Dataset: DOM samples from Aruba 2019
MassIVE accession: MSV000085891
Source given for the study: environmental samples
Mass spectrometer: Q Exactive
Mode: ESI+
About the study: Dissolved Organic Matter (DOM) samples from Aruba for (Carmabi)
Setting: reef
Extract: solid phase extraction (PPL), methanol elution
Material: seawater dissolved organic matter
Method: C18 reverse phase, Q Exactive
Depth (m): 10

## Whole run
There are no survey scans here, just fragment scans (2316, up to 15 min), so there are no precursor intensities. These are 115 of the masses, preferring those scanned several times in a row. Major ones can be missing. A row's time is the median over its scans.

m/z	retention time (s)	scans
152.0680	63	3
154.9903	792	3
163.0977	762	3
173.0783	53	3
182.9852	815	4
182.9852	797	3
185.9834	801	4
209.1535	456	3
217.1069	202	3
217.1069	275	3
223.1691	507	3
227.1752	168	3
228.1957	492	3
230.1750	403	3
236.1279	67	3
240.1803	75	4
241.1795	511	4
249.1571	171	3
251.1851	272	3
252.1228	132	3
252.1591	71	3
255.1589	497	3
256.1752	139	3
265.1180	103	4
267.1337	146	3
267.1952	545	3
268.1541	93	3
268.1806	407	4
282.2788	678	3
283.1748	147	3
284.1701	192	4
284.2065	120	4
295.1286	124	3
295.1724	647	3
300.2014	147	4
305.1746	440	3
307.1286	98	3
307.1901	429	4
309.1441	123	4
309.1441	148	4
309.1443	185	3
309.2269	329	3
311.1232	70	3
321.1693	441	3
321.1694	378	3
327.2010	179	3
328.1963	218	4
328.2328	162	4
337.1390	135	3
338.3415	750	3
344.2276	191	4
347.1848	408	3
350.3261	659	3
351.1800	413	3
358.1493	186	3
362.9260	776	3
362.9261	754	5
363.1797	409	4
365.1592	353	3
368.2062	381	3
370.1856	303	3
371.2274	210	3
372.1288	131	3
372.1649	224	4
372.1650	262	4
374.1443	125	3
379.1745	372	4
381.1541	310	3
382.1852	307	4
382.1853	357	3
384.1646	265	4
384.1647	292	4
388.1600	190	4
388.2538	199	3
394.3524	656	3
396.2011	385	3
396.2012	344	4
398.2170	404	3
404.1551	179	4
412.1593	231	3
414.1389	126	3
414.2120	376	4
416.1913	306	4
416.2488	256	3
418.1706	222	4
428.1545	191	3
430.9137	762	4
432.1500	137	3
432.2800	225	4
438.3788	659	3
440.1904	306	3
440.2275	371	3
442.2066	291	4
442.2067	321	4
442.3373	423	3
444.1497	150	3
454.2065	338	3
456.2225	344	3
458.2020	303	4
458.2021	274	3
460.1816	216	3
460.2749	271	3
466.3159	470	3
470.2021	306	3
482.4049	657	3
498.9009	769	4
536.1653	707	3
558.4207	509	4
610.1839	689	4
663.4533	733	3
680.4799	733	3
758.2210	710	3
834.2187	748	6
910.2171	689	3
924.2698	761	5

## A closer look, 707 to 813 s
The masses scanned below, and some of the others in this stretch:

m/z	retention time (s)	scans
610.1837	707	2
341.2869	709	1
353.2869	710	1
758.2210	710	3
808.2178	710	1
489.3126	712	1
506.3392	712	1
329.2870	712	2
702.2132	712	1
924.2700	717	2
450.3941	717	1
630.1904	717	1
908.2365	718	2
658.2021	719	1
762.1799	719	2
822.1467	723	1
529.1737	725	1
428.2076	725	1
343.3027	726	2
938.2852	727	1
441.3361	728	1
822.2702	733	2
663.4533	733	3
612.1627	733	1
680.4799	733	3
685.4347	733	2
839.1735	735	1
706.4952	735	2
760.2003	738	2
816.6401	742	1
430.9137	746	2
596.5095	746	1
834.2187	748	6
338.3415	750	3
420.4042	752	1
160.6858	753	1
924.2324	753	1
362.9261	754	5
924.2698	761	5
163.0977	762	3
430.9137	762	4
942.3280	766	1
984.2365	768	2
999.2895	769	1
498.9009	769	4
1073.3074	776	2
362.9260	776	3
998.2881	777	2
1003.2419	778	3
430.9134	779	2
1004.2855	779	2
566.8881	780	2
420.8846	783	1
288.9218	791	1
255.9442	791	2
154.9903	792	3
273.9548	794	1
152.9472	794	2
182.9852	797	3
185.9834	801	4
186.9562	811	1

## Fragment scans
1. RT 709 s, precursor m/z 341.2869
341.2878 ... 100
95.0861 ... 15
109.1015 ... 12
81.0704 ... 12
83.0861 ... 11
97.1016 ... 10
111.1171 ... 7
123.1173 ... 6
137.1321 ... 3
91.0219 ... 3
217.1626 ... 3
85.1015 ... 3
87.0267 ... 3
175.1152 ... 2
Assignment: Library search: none. No confident formula. Small ions: 123.1173 C9H15+, 111.1171 C8H15+, 109.1015 C8H13+, 97.1016 C7H13+, 85.1015 C6H13+, 81.0704 C6H9+.

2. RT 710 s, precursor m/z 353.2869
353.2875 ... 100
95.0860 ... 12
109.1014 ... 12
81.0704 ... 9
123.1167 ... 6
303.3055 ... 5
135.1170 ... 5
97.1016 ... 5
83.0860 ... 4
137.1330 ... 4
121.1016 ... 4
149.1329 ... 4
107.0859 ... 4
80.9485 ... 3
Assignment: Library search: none. Ranked ion formulas (unconfirmed): C22H41OS+ 0.36. Small ions: 149.1329 C11H17+, 137.1330 C10H17+, 135.1170 C10H15+, 123.1167 C9H15+, 121.1016 C9H13+, 109.1014 C8H13+, 107.0859 C8H11+, 97.1016 C7H13+, 95.0860 C7H11+, 83.0860 C6H11+, 81.0704 C6H9+.

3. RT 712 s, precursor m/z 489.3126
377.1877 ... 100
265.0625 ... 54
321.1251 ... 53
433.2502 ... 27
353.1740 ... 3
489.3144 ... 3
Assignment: Likely formula C29H45O4P ([M+H]+, ion C29H46O4P+). Class: Organic phosphoric acids and derivatives.
Fragment ions:
  489.3144 = C29H46O4P+ precursor
  433.2502 = C25H38O4P+ (C4H8 lost)
  377.1877 = C21H30O4P+ (C8H16 lost)
  321.1251 = C17H22O4P+ (C12H24 lost)
  265.0625 = C13H14O4P+

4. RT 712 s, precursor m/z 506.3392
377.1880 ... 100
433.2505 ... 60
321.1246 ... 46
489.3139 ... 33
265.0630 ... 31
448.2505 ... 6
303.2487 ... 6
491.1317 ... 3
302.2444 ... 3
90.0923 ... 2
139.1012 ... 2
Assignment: Elutes with scan 3, and together they fit one molecule, C29H45O4P, as [M+H]+ there and [M+NH4]+ here. [M+NH4]+ of C29H45O4P; best candidate, uncertain: bis(2,4-ditert-butylphenyl) methyl phosphate, COP(=O)(Oc1ccc(C(C)(C)C)cc1C(C)(C)C)Oc1ccc(C(C)(C)C)cc1C(C)(C)C.
Ranked candidates for C29H45O4P [M+NH4]+:
  bis(2,4-ditert-butylphenyl) methyl phosphate, COP(=O)(Oc1ccc(C(C)(C)C)cc1C(C)(C)C)Oc1ccc(C(C)(C)C)cc1C(C)(C)C: 0.64
  something else: 0.36
Fragment ions:
  489.3139 = C29H46O4P+ (NH3 lost)
  433.2505 = C25H38O4P+ (C4H11N lost)
  377.1880 = C21H30O4P+ (C8H19N lost)
  321.1246 = C17H22O4P+ (C12H27N lost)
  265.0630 = C13H14O4P+

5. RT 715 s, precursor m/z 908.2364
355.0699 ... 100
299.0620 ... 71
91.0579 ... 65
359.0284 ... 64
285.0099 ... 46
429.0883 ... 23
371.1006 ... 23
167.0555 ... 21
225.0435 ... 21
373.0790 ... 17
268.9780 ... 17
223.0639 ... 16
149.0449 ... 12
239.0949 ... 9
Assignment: Likely siloxane background ion.

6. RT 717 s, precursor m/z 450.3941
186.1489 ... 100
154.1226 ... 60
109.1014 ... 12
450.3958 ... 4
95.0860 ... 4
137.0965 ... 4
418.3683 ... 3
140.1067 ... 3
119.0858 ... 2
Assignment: Likely formula C28H51NO3 ([M+H]+, ion C28H52NO3+). Class: Fatty Acyls.
Ranked candidates for C28H51NO3 [M+H]+:
  CCCCCCCCC=CCCCCCCCC(=O)NCC1(CC(=O)OC)CCCCC1 (in silico): 0.15
  something else: 0.85
Fragment ions:
  450.3958 = C28H52NO3+ precursor
  186.1489 = C10H20NO2+
  154.1226 = C9H16NO+
  109.1014 = C8H13+

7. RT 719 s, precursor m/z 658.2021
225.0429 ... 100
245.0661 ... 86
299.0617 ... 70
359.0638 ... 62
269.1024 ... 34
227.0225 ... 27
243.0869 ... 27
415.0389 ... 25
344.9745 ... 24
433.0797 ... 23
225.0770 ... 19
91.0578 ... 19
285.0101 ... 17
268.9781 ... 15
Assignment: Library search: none. No confident formula.

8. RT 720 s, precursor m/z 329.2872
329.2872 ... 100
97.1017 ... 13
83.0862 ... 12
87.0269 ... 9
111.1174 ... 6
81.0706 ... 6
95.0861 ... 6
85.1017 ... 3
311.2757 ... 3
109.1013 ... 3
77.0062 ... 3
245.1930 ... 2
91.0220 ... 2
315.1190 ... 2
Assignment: Likely formula C20H40OS ([M+H]+, ion C20H41OS+).
Fragment ions:
  329.2872 = C20H41OS+ precursor
  245.1930 = C14H29OS+ (C6H12 lost)
  111.1174 = C8H15+
  109.1013 = C8H13+
  97.1017 = C7H13+
  95.0861 = C7H11+
  91.0220 = C3H7OS+
  87.0269 = C4H7S+
  85.1017 = C6H13+
  83.0862 = C6H11+
  81.0706 = C6H9+
  77.0062 = C2H5OS+

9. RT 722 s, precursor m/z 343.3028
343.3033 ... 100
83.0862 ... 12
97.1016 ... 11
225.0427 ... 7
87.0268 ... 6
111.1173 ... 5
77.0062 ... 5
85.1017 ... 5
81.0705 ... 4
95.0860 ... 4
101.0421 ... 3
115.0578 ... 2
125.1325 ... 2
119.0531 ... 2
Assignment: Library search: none. No confident formula. Small ions: 125.1325 C9H17+, 111.1173 C8H15+, 97.1016 C7H13+, 95.0860 C7H11+.

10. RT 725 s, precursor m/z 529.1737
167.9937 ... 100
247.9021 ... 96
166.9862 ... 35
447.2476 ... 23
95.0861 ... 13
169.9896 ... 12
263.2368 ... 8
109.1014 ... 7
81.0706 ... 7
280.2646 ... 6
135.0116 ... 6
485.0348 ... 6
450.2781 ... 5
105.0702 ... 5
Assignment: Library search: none. No confident formula. Small ions: 109.1014 C8H13+, 105.0702 C8H9+, 95.0861 C7H11+.

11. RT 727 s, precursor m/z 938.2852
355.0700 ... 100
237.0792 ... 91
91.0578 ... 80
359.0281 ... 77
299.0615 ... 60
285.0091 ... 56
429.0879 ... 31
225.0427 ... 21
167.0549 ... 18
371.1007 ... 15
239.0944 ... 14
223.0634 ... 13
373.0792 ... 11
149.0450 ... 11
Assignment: Likely siloxane background ion.

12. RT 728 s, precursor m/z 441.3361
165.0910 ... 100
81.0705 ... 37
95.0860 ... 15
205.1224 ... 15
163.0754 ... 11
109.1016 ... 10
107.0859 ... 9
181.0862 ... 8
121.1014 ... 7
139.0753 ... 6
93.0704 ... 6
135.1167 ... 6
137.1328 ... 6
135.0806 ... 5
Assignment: Likely formula C29H44O3 ([M+H]+, ion C29H45O3+). Class: Prenol lipids.
Ranked candidates for C29H44O3 [M+H]+:
  Vatiquinone, CC(C)=CCCC(C)=CCCC(C)=CCCC(C)(O)CCC1=C(C)C(=O)C(C)=C(C)C1=O: 0.41
  13'-hydroxy-alpha-tocotrienol, CC(=CCCC(C)=CCCC(C)=CCCC1(C)CCc2c(C)c(O)c(C)c(C)c2O1)CO: 0.13
  CC(C)=CCCC(C)=CCCC(C)=CCCC1(C)CCc2c(CO)c(O)c(C)c(C)c2O1: 0.06
  something else: 0.40
Fragment ions:
  205.1224 = C13H17O2+
  181.0862 = C10H13O3+
  165.0910 = C10H13O2+
  163.0754 = C10H11O2+
  139.0753 = C8H11O2+
  137.1328 = C10H17+
  135.1167 = C10H15+
  135.0806 = C9H11O+
  121.1014 = C9H13+
  109.1016 = C8H13+
  107.0859 = C8H11+
  95.0860 = C7H11+
  93.0704 = C7H9+
  81.0705 = C6H9+

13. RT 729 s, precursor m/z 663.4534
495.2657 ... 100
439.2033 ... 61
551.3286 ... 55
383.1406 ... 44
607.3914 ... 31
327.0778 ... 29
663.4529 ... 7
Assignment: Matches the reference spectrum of Tris(2,4-di-tert-butylphenyl)phosphate. Formula C42H63O4P, ion [M+H]+, structure CC(C)(C)c1ccc(OP(=O)(Oc2ccc(C(C)(C)C)cc2C(C)(C)C)Oc2ccc(C(C)(C)C)cc2C(C)(C)C)c(C(C)(C)C)c1. No standard was run, so an isomer is possible.
Fragment ions:
  663.4529 = C42H64O4P+ precursor
  607.3914 = C38H56O4P+ (C4H8 lost)
  551.3286 = C34H48O4P+ (C8H16 lost)
  495.2657 = C30H40O4P+ (C12H24 lost)
  439.2033 = C26H32O4P+
  383.1406 = C22H24O4P+

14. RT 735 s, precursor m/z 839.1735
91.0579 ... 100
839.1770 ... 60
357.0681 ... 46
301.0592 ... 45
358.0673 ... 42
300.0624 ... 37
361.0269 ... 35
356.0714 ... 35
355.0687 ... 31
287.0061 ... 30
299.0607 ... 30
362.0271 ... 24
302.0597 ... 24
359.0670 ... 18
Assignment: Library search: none. No confident formula.

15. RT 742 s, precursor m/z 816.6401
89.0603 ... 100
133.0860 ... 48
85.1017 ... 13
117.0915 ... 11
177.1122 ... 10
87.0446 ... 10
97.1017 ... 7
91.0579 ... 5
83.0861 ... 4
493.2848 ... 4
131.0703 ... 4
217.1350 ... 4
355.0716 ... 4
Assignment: Likely formula C42H86O13 ([M+NH4]+, ion C42H90NO13+). Class: Organooxygen compounds.
Fragment ions:
  177.1122 = C8H17O4+
  133.0860 = C6H13O3+
  117.0915 = C6H13O2+
  97.1017 = C7H13+
  89.0603 = C4H9O2+
  87.0446 = C4H7O2+
  85.1017 = C6H13+

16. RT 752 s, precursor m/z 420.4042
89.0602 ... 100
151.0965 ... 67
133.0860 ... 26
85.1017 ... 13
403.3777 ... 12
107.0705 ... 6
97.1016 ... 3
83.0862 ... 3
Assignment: Tentatively 2-[2-(2-octadecoxyethoxy)ethoxy]ethanol, CCCCCCCCCCCCCCCCCCOCCOCCOCCO or a related isomer (C24H50O4, [M+NH4]+).
Fragment ions:
  403.3777 = C24H51O4+ (NH3 lost)
  151.0965 = C6H15O4+
  107.0705 = C4H11O3+
  85.1017 = C6H13+

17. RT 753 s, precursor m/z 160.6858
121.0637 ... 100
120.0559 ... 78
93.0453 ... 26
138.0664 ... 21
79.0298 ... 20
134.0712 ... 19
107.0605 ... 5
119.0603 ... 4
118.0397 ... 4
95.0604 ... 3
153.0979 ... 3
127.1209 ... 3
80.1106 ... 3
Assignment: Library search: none. No confident formula.

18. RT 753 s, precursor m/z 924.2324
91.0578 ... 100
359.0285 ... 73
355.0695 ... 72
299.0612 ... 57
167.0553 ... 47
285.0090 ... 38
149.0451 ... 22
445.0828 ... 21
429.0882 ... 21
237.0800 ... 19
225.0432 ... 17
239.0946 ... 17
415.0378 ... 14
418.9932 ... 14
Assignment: Likely siloxane background ion.

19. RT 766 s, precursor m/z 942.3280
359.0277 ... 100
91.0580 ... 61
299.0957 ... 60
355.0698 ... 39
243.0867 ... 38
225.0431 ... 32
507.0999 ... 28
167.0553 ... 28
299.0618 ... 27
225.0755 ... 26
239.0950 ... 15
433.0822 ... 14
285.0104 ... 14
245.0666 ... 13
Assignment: Likely siloxane background ion.

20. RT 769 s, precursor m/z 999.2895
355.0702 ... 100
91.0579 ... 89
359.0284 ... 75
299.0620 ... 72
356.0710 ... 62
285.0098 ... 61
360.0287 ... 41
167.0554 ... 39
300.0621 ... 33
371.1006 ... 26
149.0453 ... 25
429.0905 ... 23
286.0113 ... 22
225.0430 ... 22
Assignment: Likely siloxane background ion.

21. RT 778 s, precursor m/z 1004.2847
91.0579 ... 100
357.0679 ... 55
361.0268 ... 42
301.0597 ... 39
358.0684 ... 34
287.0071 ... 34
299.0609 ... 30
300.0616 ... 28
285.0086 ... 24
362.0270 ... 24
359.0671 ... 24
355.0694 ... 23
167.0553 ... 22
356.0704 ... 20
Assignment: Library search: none. No confident formula.

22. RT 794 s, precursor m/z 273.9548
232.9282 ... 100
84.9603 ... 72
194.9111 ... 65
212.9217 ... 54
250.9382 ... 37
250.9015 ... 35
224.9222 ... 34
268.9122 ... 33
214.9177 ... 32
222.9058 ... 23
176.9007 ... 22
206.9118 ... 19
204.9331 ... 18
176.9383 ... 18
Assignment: Likely inorganic or metal-containing ion.

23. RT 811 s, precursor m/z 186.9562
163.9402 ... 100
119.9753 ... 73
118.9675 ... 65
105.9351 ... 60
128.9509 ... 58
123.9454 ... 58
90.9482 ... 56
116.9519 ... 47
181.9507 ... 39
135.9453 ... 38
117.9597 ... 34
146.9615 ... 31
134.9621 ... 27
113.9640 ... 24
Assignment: Likely inorganic or metal-containing ion.

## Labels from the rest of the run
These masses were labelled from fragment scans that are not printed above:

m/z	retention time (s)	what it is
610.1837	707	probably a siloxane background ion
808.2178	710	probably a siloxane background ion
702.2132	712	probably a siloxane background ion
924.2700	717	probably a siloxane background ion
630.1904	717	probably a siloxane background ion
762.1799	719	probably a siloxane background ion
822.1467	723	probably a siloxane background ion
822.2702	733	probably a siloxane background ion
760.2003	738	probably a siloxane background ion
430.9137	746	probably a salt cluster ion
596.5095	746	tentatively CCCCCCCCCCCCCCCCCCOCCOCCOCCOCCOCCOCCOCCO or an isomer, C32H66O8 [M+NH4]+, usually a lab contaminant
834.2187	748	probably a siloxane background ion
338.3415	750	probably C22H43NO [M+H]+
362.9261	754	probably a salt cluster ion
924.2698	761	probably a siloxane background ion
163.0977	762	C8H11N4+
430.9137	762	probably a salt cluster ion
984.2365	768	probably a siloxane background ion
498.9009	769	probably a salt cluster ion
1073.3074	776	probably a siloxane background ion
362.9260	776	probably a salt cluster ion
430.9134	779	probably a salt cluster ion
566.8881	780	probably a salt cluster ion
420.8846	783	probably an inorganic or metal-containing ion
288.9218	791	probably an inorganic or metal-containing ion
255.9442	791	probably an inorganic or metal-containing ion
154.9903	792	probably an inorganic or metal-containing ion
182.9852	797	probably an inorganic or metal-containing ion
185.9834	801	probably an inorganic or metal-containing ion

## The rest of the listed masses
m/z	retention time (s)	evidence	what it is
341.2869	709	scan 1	unknown
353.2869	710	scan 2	unknown
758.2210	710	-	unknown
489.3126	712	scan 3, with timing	probably [M+H]+ of the molecule that gives 506.3392 (tentatively bis(2,4-ditert-butylphenyl) methyl phosphate), usually a lab contaminant
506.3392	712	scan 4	tentatively bis(2,4-ditert-butylphenyl) methyl phosphate, C29H45O4P [M+NH4]+, usually a lab contaminant
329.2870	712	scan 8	probably C20H40OS [M+H]+
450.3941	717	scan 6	probably C28H51NO3 [M+H]+
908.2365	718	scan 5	probably a siloxane background ion
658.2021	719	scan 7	unknown
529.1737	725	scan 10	unknown
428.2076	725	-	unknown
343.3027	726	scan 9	unknown
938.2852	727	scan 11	probably a siloxane background ion
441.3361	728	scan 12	probably C29H44O3 [M+H]+
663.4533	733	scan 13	putatively Tris(2,4-di-tert-butylphenyl)phosphate, C42H63O4P [M+H]+, usually a lab contaminant
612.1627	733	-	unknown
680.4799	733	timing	probably [M+NH4]+ of the molecule that gives 663.4533 (putatively Tris(2,4-di-tert-butylphenyl)phosphate), usually a lab contaminant
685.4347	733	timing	probably [M+Na]+ of the molecule that gives 663.4533 (putatively Tris(2,4-di-tert-butylphenyl)phosphate), usually a lab contaminant
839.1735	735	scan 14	unknown
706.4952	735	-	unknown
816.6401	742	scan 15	probably C42H86O13 [M+NH4]+
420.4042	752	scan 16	tentatively 2-[2-(2-octadecoxyethoxy)ethoxy]ethanol or an isomer, C24H50O4 [M+NH4]+, usually a lab contaminant
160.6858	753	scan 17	unknown
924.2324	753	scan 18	probably a siloxane background ion
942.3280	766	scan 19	probably a siloxane background ion
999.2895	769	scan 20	probably a siloxane background ion
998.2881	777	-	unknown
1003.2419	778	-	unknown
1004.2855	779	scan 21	unknown
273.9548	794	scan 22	probably an inorganic or metal-containing ion
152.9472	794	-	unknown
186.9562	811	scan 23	probably an inorganic or metal-containing ion

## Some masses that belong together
- At 712 s, 2 masses probably come from one molecule, tentatively bis(2,4-ditert-butylphenyl) methyl phosphate (C29H45O4P), usually a lab contaminant: 506.3392 [M+NH4]+ and 489.3126 [M+H]+.
- At 733 s, 3 masses probably come from one molecule, putatively Tris(2,4-di-tert-butylphenyl)phosphate (C42H63O4P), usually a lab contaminant: 663.4533 [M+H]+, 685.4347 [M+Na]+ and 680.4799 [M+NH4]+.